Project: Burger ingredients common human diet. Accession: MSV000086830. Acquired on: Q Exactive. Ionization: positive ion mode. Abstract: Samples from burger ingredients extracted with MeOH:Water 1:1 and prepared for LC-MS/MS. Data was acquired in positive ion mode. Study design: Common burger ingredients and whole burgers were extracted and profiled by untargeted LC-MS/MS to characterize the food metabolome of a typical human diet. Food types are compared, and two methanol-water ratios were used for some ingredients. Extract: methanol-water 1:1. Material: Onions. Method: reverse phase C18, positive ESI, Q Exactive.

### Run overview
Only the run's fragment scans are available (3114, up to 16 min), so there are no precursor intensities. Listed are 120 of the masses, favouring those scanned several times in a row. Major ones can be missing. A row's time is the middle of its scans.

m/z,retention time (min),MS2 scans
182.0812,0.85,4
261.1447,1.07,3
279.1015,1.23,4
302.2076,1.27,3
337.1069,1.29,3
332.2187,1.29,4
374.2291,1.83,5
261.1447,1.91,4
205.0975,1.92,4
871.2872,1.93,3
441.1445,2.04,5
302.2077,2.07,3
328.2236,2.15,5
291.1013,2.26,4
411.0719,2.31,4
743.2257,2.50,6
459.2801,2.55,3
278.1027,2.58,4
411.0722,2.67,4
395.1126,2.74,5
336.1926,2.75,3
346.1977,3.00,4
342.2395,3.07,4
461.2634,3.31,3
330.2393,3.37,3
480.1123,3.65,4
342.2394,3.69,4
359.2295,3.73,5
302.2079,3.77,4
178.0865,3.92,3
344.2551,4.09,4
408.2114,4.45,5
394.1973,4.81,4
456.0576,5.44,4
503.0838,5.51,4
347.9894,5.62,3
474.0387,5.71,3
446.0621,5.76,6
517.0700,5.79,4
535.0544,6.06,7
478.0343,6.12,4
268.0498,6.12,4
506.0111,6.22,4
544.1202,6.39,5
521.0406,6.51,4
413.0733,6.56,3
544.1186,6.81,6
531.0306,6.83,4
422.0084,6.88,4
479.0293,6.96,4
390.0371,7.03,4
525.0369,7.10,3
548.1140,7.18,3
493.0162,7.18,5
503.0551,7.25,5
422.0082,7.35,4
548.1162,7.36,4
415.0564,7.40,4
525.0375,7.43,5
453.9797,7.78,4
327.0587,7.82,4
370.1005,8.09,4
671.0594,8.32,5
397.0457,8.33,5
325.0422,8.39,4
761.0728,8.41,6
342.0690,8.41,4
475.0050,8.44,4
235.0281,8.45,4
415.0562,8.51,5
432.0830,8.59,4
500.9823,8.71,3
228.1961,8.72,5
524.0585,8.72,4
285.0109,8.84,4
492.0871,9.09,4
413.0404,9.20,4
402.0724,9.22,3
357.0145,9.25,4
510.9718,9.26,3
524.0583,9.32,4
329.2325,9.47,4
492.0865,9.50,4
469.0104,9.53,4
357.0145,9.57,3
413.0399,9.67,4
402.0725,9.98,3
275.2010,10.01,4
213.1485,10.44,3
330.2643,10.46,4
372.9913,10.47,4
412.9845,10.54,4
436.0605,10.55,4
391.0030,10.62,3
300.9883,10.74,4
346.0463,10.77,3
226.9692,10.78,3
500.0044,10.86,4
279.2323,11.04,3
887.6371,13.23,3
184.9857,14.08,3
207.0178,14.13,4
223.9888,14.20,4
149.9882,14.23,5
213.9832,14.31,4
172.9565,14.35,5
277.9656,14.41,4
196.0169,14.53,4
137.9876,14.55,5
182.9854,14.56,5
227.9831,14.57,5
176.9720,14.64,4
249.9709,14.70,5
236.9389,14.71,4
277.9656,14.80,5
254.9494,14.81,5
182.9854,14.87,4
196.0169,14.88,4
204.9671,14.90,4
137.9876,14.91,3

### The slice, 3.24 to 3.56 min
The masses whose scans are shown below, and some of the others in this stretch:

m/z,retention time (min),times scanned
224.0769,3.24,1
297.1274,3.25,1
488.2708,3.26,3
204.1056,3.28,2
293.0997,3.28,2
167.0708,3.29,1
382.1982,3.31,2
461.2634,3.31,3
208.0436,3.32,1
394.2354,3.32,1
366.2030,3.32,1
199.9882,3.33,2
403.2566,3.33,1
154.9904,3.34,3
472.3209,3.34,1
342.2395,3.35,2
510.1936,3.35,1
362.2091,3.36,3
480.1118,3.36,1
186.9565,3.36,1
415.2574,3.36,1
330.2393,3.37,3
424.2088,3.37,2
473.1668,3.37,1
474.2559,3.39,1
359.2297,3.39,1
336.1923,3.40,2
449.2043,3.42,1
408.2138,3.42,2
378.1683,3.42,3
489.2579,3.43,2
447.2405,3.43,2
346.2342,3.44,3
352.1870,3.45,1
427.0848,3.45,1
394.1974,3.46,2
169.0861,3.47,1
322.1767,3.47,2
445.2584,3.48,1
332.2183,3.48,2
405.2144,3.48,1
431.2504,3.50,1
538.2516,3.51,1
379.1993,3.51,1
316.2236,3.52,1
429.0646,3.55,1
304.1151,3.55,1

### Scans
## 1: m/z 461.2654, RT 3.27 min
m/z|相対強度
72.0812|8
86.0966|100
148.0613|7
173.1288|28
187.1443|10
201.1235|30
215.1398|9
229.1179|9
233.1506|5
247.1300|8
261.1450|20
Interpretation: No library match. Formula: undetermined. Fragments with one fitting formula: 173.1288 C8H17N2O2+, 86.0966 C5H12N+, 72.0812 C4H10N+. Possible markers: 86.0966 (leucine or isoleucine immonium).

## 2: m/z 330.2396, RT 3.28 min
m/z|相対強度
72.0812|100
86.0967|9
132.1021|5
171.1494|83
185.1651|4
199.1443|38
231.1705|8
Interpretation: Ion C16H32N3O4+, likely [M+H]+ of C16H31N3O4; structure open. (p = 0.99).
Assigned peaks: m/z 72.0812 C4H10N+; m/z 86.0967 C5H12N+; m/z 132.1021 C6H14NO2+; m/z 171.1494 C9H19N2O+; m/z 185.1651 C10H21N2O+; m/z 199.1443 C10H19N2O2+; m/z 231.1705 C11H23N2O3+
Structure candidates for C16H31N3O4 [M+H]+, most likely first: Val-Val-Leu, CC(C)CC(NC(=O)C(NC(=O)C(N)C(C)C)C(C)C)C(=O)O (29%); Val-Val-Ile, CCC(C)C(NC(=O)C(NC(=O)C(N)C(C)C)C(C)C)C(=O)O (18%); other (53%)

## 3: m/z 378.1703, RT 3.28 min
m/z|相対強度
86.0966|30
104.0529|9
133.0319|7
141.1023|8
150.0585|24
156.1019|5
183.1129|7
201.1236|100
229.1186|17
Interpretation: Tentatively Asp-Leu-Met, CSCCC(NC(=O)C(CC(C)C)NC(=O)C(N)CC(=O)O)C(=O)O or a related isomer (C15H27N3O6S, [M+H]+). (p = 0.52). Class: Polypeptides.
Assigned peaks: m/z 86.0966 C5H12N+; m/z 104.0529 C4H10NS+; m/z 133.0319 C5H9O2S+; m/z 141.1023 C7H13N2O+; m/z 150.0585 C5H12NO2S+; m/z 156.1019 C8H14NO2+; m/z 183.1129 C9H15N2O2+; m/z 201.1236 C9H17N2O3+; m/z 229.1186 C10H17N2O4+
Structure candidates for C15H27N3O6S [M+H]+, most likely first: Asp-Leu-Met, CSCCC(NC(=O)C(CC(C)C)NC(=O)C(N)CC(=O)O)C(=O)O (18%); Asp-Ile-Met, CCC(C)C(NC(=O)C(N)CC(=O)O)C(=O)NC(CCSC)C(=O)O (5%); other (77%)

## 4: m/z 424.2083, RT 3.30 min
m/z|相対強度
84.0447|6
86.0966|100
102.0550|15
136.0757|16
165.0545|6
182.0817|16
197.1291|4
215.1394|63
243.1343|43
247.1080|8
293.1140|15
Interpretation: Tentatively Ile-Glu-Tyr, CCC(C)C(N)C(=O)NC(CCC(=O)O)C(=O)NC(Cc1ccc(O)cc1)C(=O)O or a related isomer (C20H29N3O7, [M+H]+). (p = 0.52).
Assigned peaks: m/z 84.0447 C4H6NO+; m/z 86.0966 C5H12N+; m/z 102.0550 C4H8NO2+; m/z 136.0757 C8H10NO+; m/z 165.0545 C9H9O3+; m/z 182.0817 C9H12NO3+; m/z 197.1291 C10H17N2O2+; m/z 215.1394 C10H19N2O3+; m/z 243.1343 C11H19N2O4+; m/z 247.1080 C13H15N2O3+; m/z 293.1140 C14H17N2O5+

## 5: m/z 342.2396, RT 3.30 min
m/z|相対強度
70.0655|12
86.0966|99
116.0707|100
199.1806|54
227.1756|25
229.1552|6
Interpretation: Tentatively Ile-Ile-Pro, CCC(C)C(N)C(=O)NC(C(=O)N1CCCC1C(=O)O)C(C)CC or a related isomer (C17H31N3O4, [M+H]+). (p = 0.53).
Assigned peaks: m/z 70.0655 C4H8N+; m/z 86.0966 C5H12N+; m/z 116.0707 C5H10NO2+; m/z 199.1806 C11H23N2O+; m/z 227.1756 C12H23N2O2+; m/z 229.1552 C11H21N2O3+
Structure candidates for C17H31N3O4 [M+H]+, most likely first: Ile-Ile-Pro, CCC(C)C(N)C(=O)NC(C(=O)N1CCCC1C(=O)O)C(C)CC (25%); Ile-Leu-Pro, CCC(C)C(N)C(=O)NC(CC(C)C)C(=O)N1CCCC1C(=O)O (8%); Leu-Ile-Pro, CCC(C)C(NC(=O)C(N)CC(C)C)C(=O)N1CCCC1C(=O)O (5%); Leu-Leu-Pro, CC(C)CC(N)C(=O)NC(CC(C)C)C(=O)N1CCCC1C(=O)O (5%); other (57%)

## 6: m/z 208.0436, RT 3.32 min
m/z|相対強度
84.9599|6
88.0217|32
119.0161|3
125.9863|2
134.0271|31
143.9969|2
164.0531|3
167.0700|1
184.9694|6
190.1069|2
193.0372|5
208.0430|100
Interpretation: Composition C10H10NO2S+; not identified further. Possibly formed in the source.

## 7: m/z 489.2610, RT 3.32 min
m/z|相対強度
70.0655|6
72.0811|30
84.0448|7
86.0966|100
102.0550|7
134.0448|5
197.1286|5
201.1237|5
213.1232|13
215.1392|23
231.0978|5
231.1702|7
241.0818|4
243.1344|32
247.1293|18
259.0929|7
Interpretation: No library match. Ranked ion formulas (unconfirmed): C26H37N2O7+ 0.25. Fragments with one fitting formula: 102.0550 C4H8NO2+, 86.0966 C5H12N+, 84.0448 C4H6NO+, 72.0811 C4H10N+, 70.0655 C4H8N+. Possible markers: 86.0966 (leucine or isoleucine immonium).

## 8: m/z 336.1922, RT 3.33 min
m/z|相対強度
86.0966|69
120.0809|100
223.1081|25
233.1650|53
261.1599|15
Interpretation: Tentatively Leu-Phe-Gly, CC(C)CC(N)C(=O)NC(Cc1ccccc1)C(=O)NCC(=O)O or a related isomer (C17H25N3O4, [M+H]+). (p = 0.52). Class: Polypeptides.
Assigned peaks: m/z 86.0966 C5H12N+; m/z 120.0809 C8H10N+; m/z 223.1081 C11H15N2O3+; m/z 233.1650 C14H21N2O+; m/z 261.1599 C15H21N2O2+
Structure candidates for C17H25N3O4 [M+H]+, most likely first: Leu-Phe-Gly, CC(C)CC(N)C(=O)NC(Cc1ccccc1)C(=O)NCC(=O)O (21%); Ile-Phe-Gly, CCC(C)C(N)C(=O)NC(Cc1ccccc1)C(=O)NCC(=O)O (7%); other (72%)

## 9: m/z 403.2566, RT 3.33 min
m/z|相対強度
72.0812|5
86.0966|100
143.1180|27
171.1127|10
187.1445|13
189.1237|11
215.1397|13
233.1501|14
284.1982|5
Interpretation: Ion C18H35N4O6+, likely [M+H]+ of C18H34N4O6; structure open. (p = 0.98).
Assigned peaks: m/z 72.0812 C4H10N+; m/z 86.0966 C5H12N+; m/z 143.1180 C7H15N2O+; m/z 171.1127 C8H15N2O2+; m/z 187.1445 C9H19N2O2+; m/z 189.1237 C8H17N2O3+; m/z 215.1397 C10H19N2O3+; m/z 233.1501 C10H21N2O4+; m/z 284.1982 C14H26N3O3+

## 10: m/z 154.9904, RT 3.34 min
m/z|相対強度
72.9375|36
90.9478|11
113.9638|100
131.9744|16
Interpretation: Reads as inorganic or metal-containing ion. (p = 0.80)

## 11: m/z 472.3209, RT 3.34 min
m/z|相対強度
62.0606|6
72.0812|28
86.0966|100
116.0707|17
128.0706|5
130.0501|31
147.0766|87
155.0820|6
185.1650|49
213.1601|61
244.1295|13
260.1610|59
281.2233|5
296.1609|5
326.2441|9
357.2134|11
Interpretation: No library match. Ranked ion formulas (unconfirmed): C24H46N3O4S+ 0.17. Fragments with one fitting formula: 155.0820 C7H11N2O2+, 147.0766 C5H11N2O3+, 130.0501 C5H8NO3+, 116.0707 C5H10NO2+, 86.0966 C5H12N+, 72.0812 C4H10N+, 62.0606 C2H8NO+. Possible markers: 86.0966 (leucine or isoleucine immonium).

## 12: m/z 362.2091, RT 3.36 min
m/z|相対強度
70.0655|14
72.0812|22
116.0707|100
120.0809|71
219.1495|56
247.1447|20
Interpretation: Tentatively Val-Phe-Pro, CC(C)C(N)C(=O)NC(Cc1ccccc1)C(=O)N1CCCC1C(=O)O or a related isomer (C19H27N3O4, [M+H]+). (p = 0.51). Class: Carboxylic acids and derivatives.
Assigned peaks: m/z 70.0655 C4H8N+; m/z 72.0812 C4H10N+; m/z 116.0707 C5H10NO2+; m/z 120.0809 C8H10N+; m/z 219.1495 C13H19N2O+; m/z 247.1447 C14H19N2O2+
Structure candidates for C19H27N3O4 [M+H]+, most likely first: Val-Phe-Pro, CC(C)C(N)C(=O)NC(Cc1ccccc1)C(=O)N1CCCC1C(=O)O (43%); other (57%)

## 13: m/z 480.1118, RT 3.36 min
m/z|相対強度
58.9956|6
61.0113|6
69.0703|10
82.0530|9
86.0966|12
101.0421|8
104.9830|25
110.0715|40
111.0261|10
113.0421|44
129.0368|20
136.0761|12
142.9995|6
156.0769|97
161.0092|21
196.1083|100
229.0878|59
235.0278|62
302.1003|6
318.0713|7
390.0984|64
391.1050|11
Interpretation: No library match. Ranked ion formulas (unconfirmed): C17H26N3O9S2+ 0.11. Fragments with one fitting formula: 156.0769 C6H10N3O2+, 136.0761 C8H10NO+, 110.0715 C5H8N3+, 86.0966 C5H12N+, 69.0703 C5H9+. Possible markers: 110.0715 (histidine immonium).

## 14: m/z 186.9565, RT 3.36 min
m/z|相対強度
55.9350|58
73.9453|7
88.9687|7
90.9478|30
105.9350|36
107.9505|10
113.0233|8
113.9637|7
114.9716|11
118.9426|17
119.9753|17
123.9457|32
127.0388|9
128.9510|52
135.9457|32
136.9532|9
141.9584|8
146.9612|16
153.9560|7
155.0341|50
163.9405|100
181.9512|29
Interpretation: Reads as inorganic or metal-containing ion. (p = 0.80)

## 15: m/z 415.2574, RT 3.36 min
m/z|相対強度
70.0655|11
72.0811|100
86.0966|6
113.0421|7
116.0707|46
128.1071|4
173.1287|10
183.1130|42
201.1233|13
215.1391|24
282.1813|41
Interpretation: Ion C19H35N4O6+, likely [M+H]+ of C19H34N4O6; structure open. (p = 0.98).
Assigned peaks: m/z 70.0655 C4H8N+; m/z 72.0811 C4H10N+; m/z 86.0966 C5H12N+; m/z 116.0707 C5H10NO2+; m/z 128.1071 C7H14NO+; m/z 173.1287 C8H17N2O2+; m/z 183.1130 C9H15N2O2+; m/z 201.1233 C9H17N2O3+; m/z 215.1391 C10H19N2O3+; m/z 282.1813 C14H24N3O3+
Structure candidates for C19H34N4O6 [M+H]+, most likely first: CCC(C)C(N)C(=O)NC(CO)C(=O)NC(C(=O)N1CCCC1C(=O)O)C(C)C (in silico) (16%); other (84%)

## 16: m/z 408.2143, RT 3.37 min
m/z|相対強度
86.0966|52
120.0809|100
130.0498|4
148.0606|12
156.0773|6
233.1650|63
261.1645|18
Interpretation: Ion C20H30N3O6+, likely [M+H]+ of C20H29N3O6; structure open. (p = 0.99). Class: Polypeptides.
Assigned peaks: m/z 86.0966 C5H12N+; m/z 120.0809 C8H10N+; m/z 130.0498 C5H8NO3+; m/z 148.0606 C5H10NO4+; m/z 156.0773 C6H10N3O2+; m/z 233.1650 C14H21N2O+
Structure candidates for C20H29N3O6 [M+H]+, most likely first: Leu-Phe-Glu, CC(C)CC(N)C(=O)NC(Cc1ccccc1)C(=O)NC(CCC(=O)O)C(=O)O (28%); Ile-Phe-Glu, CCC(C)C(N)C(=O)NC(Cc1ccccc1)C(=O)NC(CCC(=O)O)C(=O)O (17%); other (55%)

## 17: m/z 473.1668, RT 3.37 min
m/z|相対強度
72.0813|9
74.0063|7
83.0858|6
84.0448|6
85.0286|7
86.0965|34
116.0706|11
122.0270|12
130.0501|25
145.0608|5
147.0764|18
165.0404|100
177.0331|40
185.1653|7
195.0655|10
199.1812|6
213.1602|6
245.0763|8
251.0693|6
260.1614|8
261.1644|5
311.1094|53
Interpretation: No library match. Formula: undetermined. Fragments with one fitting formula: 147.0764 C5H11N2O3+, 145.0608 C5H9N2O3+, 130.0501 C5H8NO3+, 116.0706 C5H10NO2+, 86.0965 C5H12N+, 85.0286 C4H5O2+, 84.0448 C4H6NO+, 83.0858 C6H11+, 72.0813 C4H10N+. Possible markers: 86.0965 (leucine or isoleucine immonium).

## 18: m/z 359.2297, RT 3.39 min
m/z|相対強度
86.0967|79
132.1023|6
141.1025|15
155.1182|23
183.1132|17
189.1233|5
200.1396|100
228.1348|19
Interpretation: Tentatively Asn-Leu-Ile, CCC(C)C(NC(=O)C(CC(C)C)NC(=O)C(N)CC(N)=O)C(=O)O or a related isomer (C16H30N4O5, [M+H]+). (p = 0.52). Class: Polypeptides.
Assigned peaks: m/z 86.0967 C5H12N+; m/z 132.1023 C6H14NO2+; m/z 141.1025 C7H13N2O+; m/z 155.1182 C8H15N2O+; m/z 183.1132 C9H15N2O2+; m/z 189.1233 C8H17N2O3+; m/z 200.1396 C9H18N3O2+; m/z 228.1348 C10H18N3O3+

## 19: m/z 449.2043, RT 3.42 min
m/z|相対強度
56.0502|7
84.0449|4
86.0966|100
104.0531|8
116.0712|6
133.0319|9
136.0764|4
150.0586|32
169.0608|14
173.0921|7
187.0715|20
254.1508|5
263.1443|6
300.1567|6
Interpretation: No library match. Formula: undetermined. Fragments with one fitting formula: 173.0921 C7H13N2O3+, 169.0608 C7H9N2O3+, 116.0712 C5H10NO2+, 86.0966 C5H12N+. Possible markers: 86.0966 (leucine or isoleucine immonium).

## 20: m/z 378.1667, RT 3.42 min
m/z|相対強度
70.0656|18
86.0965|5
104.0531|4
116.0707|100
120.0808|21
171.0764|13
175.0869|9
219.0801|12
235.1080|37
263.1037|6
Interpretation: [M+H]+ of C18H23N3O6; probably Asp-Phe-Pro, NC(CC(=O)O)C(=O)NC(Cc1ccccc1)C(=O)N1CCCC1C(=O)O or a near isomer. (p = 0.71).
Assigned peaks: m/z 70.0656 C4H8N+; m/z 86.0965 C5H12N+; m/z 116.0707 C5H10NO2+; m/z 120.0808 C8H10N+; m/z 171.0764 C7H11N2O3+; m/z 175.0869 C10H11N2O+; m/z 219.0801 C16H11O+; m/z 235.1080 C12H15N2O3+; m/z 263.1037 C13H15N2O4+

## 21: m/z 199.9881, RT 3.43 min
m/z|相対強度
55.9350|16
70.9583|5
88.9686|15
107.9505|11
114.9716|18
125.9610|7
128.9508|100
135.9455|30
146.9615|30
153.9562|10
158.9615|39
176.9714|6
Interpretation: Reads as inorganic or metal-containing ion. (p = 0.80)

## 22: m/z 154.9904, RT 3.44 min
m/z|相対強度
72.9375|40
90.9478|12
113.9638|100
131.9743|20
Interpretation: Reads as inorganic or metal-containing ion. (p = 0.80)

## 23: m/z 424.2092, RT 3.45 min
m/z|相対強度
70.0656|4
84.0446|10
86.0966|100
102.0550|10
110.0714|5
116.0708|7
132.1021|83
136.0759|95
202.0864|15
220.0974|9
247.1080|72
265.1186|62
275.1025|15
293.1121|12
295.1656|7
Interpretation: Tentatively Glu-Leu-Tyr, CC(C)CC(NC(=O)C(N)CCC(=O)O)C(=O)NC(Cc1ccc(O)cc1)C(=O)O or a related isomer (C20H29N3O7, [M+H]+). (p = 0.52).
Assigned peaks: m/z 70.0656 C4H8N+; m/z 84.0446 C4H6NO+; m/z 86.0966 C5H12N+; m/z 102.0550 C4H8NO2+; m/z 110.0714 C5H8N3+; m/z 116.0708 C5H10NO2+; m/z 132.1021 C6H14NO2+; m/z 136.0759 C8H10NO+; m/z 202.0864 C12H12NO2+; m/z 220.0974 C12H14NO3+; m/z 247.1080 C13H15N2O3+; m/z 265.1186 C13H17N2O4+; m/z 275.1025 C14H15N2O4+; m/z 295.1656 C15H23N2O4+

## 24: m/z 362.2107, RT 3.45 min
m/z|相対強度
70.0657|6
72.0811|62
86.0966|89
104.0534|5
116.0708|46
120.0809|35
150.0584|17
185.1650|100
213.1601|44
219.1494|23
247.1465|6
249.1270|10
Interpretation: Ion C16H32N3O4S+, likely [M+H]+ of C16H31N3O4S; structure open. (p = 0.98). Class: Polypeptides.
Assigned peaks: m/z 70.0657 C4H8N+; m/z 72.0811 C4H10N+; m/z 86.0966 C5H12N+; m/z 104.0534 C4H10NS+; m/z 116.0708 C5H10NO2+; m/z 120.0809 C8H10N+; m/z 150.0584 C5H12NO2S+; m/z 185.1650 C10H21N2O+; m/z 213.1601 C11H21N2O2+; m/z 219.1494 C13H19N2O+; m/z 249.1270 C10H21N2O3S+
Structure candidates for C16H31N3O4S [M+H]+, most likely first: Ile-Val-Met, CCC(C)C(N)C(=O)NC(C(=O)NC(CCSC)C(=O)O)C(C)C (19%); Leu-Val-Met, CSCCC(NC(=O)C(NC(=O)C(N)CC(C)C)C(C)C)C(=O)O (5%); Val-Ile-Met, CCC(C)C(NC(=O)C(N)C(C)C)C(=O)NC(CCSC)C(=O)O (4%); other (72%)

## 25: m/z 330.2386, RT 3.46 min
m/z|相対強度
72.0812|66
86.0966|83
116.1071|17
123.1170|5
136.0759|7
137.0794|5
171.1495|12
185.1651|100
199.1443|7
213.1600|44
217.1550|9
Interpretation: Tentatively Val-Val-Ile, CCC(C)C(NC(=O)C(NC(=O)C(N)C(C)C)C(C)C)C(=O)O or a related isomer (C16H31N3O4, [M+H]+). (p = 0.52).
Assigned peaks: m/z 72.0812 C4H10N+; m/z 86.0966 C5H12N+; m/z 116.1071 C6H14NO+; m/z 123.1170 C9H15+; m/z 136.0759 C8H10NO+; m/z 171.1495 C9H19N2O+; m/z 185.1651 C10H21N2O+; m/z 199.1443 C10H19N2O2+; m/z 213.1600 C11H21N2O2+; m/z 217.1550 C10H21N2O3+
Structure candidates for C16H31N3O4 [M+H]+, most likely first: Val-Val-Ile, CCC(C)C(NC(=O)C(NC(=O)C(N)C(C)C)C(C)C)C(=O)O (11%); Val-Ile-Val, CCC(C)C(NC(=O)C(N)C(C)C)C(=O)NC(C(=O)O)C(C)C (11%); other (78%)

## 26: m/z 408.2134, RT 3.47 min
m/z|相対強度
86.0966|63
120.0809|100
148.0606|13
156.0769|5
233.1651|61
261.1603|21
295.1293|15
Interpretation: Ion C20H30N3O6+, likely [M+H]+ of C20H29N3O6; structure open. (p = 1.00). Class: Polypeptides.
Assigned peaks: m/z 86.0966 C5H12N+; m/z 120.0809 C8H10N+; m/z 148.0606 C5H10NO4+; m/z 156.0769 C6H10N3O2+; m/z 233.1651 C14H21N2O+; m/z 261.1603 C15H21N2O2+; m/z 295.1293 C14H19N2O5+
Structure candidates for C20H29N3O6 [M+H]+, most likely first: Leu-Phe-Glu, CC(C)CC(N)C(=O)NC(Cc1ccccc1)C(=O)NC(CCC(=O)O)C(=O)O (28%); Ile-Phe-Glu, CCC(C)C(N)C(=O)NC(Cc1ccccc1)C(=O)NC(CCC(=O)O)C(=O)O (17%); other (55%)

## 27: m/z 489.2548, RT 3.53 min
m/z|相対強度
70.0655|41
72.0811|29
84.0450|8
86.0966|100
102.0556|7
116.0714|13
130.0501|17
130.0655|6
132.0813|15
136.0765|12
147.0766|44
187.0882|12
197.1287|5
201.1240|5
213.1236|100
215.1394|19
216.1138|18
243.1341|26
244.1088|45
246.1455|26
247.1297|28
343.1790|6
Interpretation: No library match. Formula: undetermined. Fragments with one fitting formula: 147.0766 C5H11N2O3+, 136.0765 C8H10NO+, 132.0813 C9H10N+, 130.0655 C9H8N+, 130.0501 C5H8NO3+, 116.0714 C5H10NO2+, 102.0556 C4H8NO2+, 86.0966 C5H12N+, 84.0450 C4H6NO+, 72.0811 C4H10N+, 70.0655 C4H8N+. Possible markers: 86.0966 (leucine or isoleucine immonium), 70.0655 (proline immonium).

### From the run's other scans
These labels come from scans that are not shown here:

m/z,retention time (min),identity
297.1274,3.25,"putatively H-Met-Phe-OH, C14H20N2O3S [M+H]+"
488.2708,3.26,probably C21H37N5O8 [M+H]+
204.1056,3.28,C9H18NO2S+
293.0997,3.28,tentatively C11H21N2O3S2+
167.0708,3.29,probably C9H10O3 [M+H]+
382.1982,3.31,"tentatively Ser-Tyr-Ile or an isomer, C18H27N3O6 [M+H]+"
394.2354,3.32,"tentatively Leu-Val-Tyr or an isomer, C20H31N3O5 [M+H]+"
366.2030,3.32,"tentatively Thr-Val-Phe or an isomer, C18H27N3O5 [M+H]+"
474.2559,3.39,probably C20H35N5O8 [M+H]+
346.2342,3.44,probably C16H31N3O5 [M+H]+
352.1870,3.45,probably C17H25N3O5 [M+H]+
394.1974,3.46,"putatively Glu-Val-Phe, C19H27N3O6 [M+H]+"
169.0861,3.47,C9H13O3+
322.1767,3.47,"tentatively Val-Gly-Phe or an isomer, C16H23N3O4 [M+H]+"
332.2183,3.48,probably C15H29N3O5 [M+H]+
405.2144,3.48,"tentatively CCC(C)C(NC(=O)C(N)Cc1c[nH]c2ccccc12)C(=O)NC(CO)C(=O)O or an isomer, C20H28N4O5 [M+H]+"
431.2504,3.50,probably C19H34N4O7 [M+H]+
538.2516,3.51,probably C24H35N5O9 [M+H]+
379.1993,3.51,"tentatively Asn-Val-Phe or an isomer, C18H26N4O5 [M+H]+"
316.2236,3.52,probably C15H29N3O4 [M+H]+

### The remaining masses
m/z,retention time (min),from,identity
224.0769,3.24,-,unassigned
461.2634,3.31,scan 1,unassigned
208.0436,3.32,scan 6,probably C10H10NO2S+
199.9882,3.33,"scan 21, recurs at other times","probably an inorganic or metal-containing ion (perhaps background, or a peak's tail)"
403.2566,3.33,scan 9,probably C18H34N4O6 [M+H]+
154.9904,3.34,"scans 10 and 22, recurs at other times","probably an inorganic or metal-containing ion (perhaps background, or a peak's tail)"
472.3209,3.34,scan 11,unassigned
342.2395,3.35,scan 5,"tentatively Ile-Ile-Pro or an isomer, C17H31N3O4 [M+H]+"
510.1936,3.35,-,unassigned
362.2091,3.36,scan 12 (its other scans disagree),"tentatively Val-Phe-Pro or an isomer, C19H27N3O4 [M+H]+"
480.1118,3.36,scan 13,unassigned
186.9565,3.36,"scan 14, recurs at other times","probably an inorganic or metal-containing ion (perhaps background, or a peak's tail)"
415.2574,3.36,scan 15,probably C19H34N4O6 [M+H]+
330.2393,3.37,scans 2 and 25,"tentatively Val-Val-Ile or an isomer, C16H31N3O4 [M+H]+"
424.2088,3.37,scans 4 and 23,"tentatively Ile-Glu-Tyr or an isomer, C20H29N3O7 [M+H]+"
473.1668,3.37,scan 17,unassigned
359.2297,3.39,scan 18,"tentatively Asn-Leu-Ile or an isomer, C16H30N4O5 [M+H]+"
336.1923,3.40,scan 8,"tentatively Leu-Phe-Gly or an isomer, C17H25N3O4 [M+H]+"
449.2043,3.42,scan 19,unassigned
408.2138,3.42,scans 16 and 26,probably C20H29N3O6 [M+H]+
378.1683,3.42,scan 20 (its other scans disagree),"likely Asp-Phe-Pro or an isomer, C18H23N3O6 [M+H]+"
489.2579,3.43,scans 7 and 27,unassigned
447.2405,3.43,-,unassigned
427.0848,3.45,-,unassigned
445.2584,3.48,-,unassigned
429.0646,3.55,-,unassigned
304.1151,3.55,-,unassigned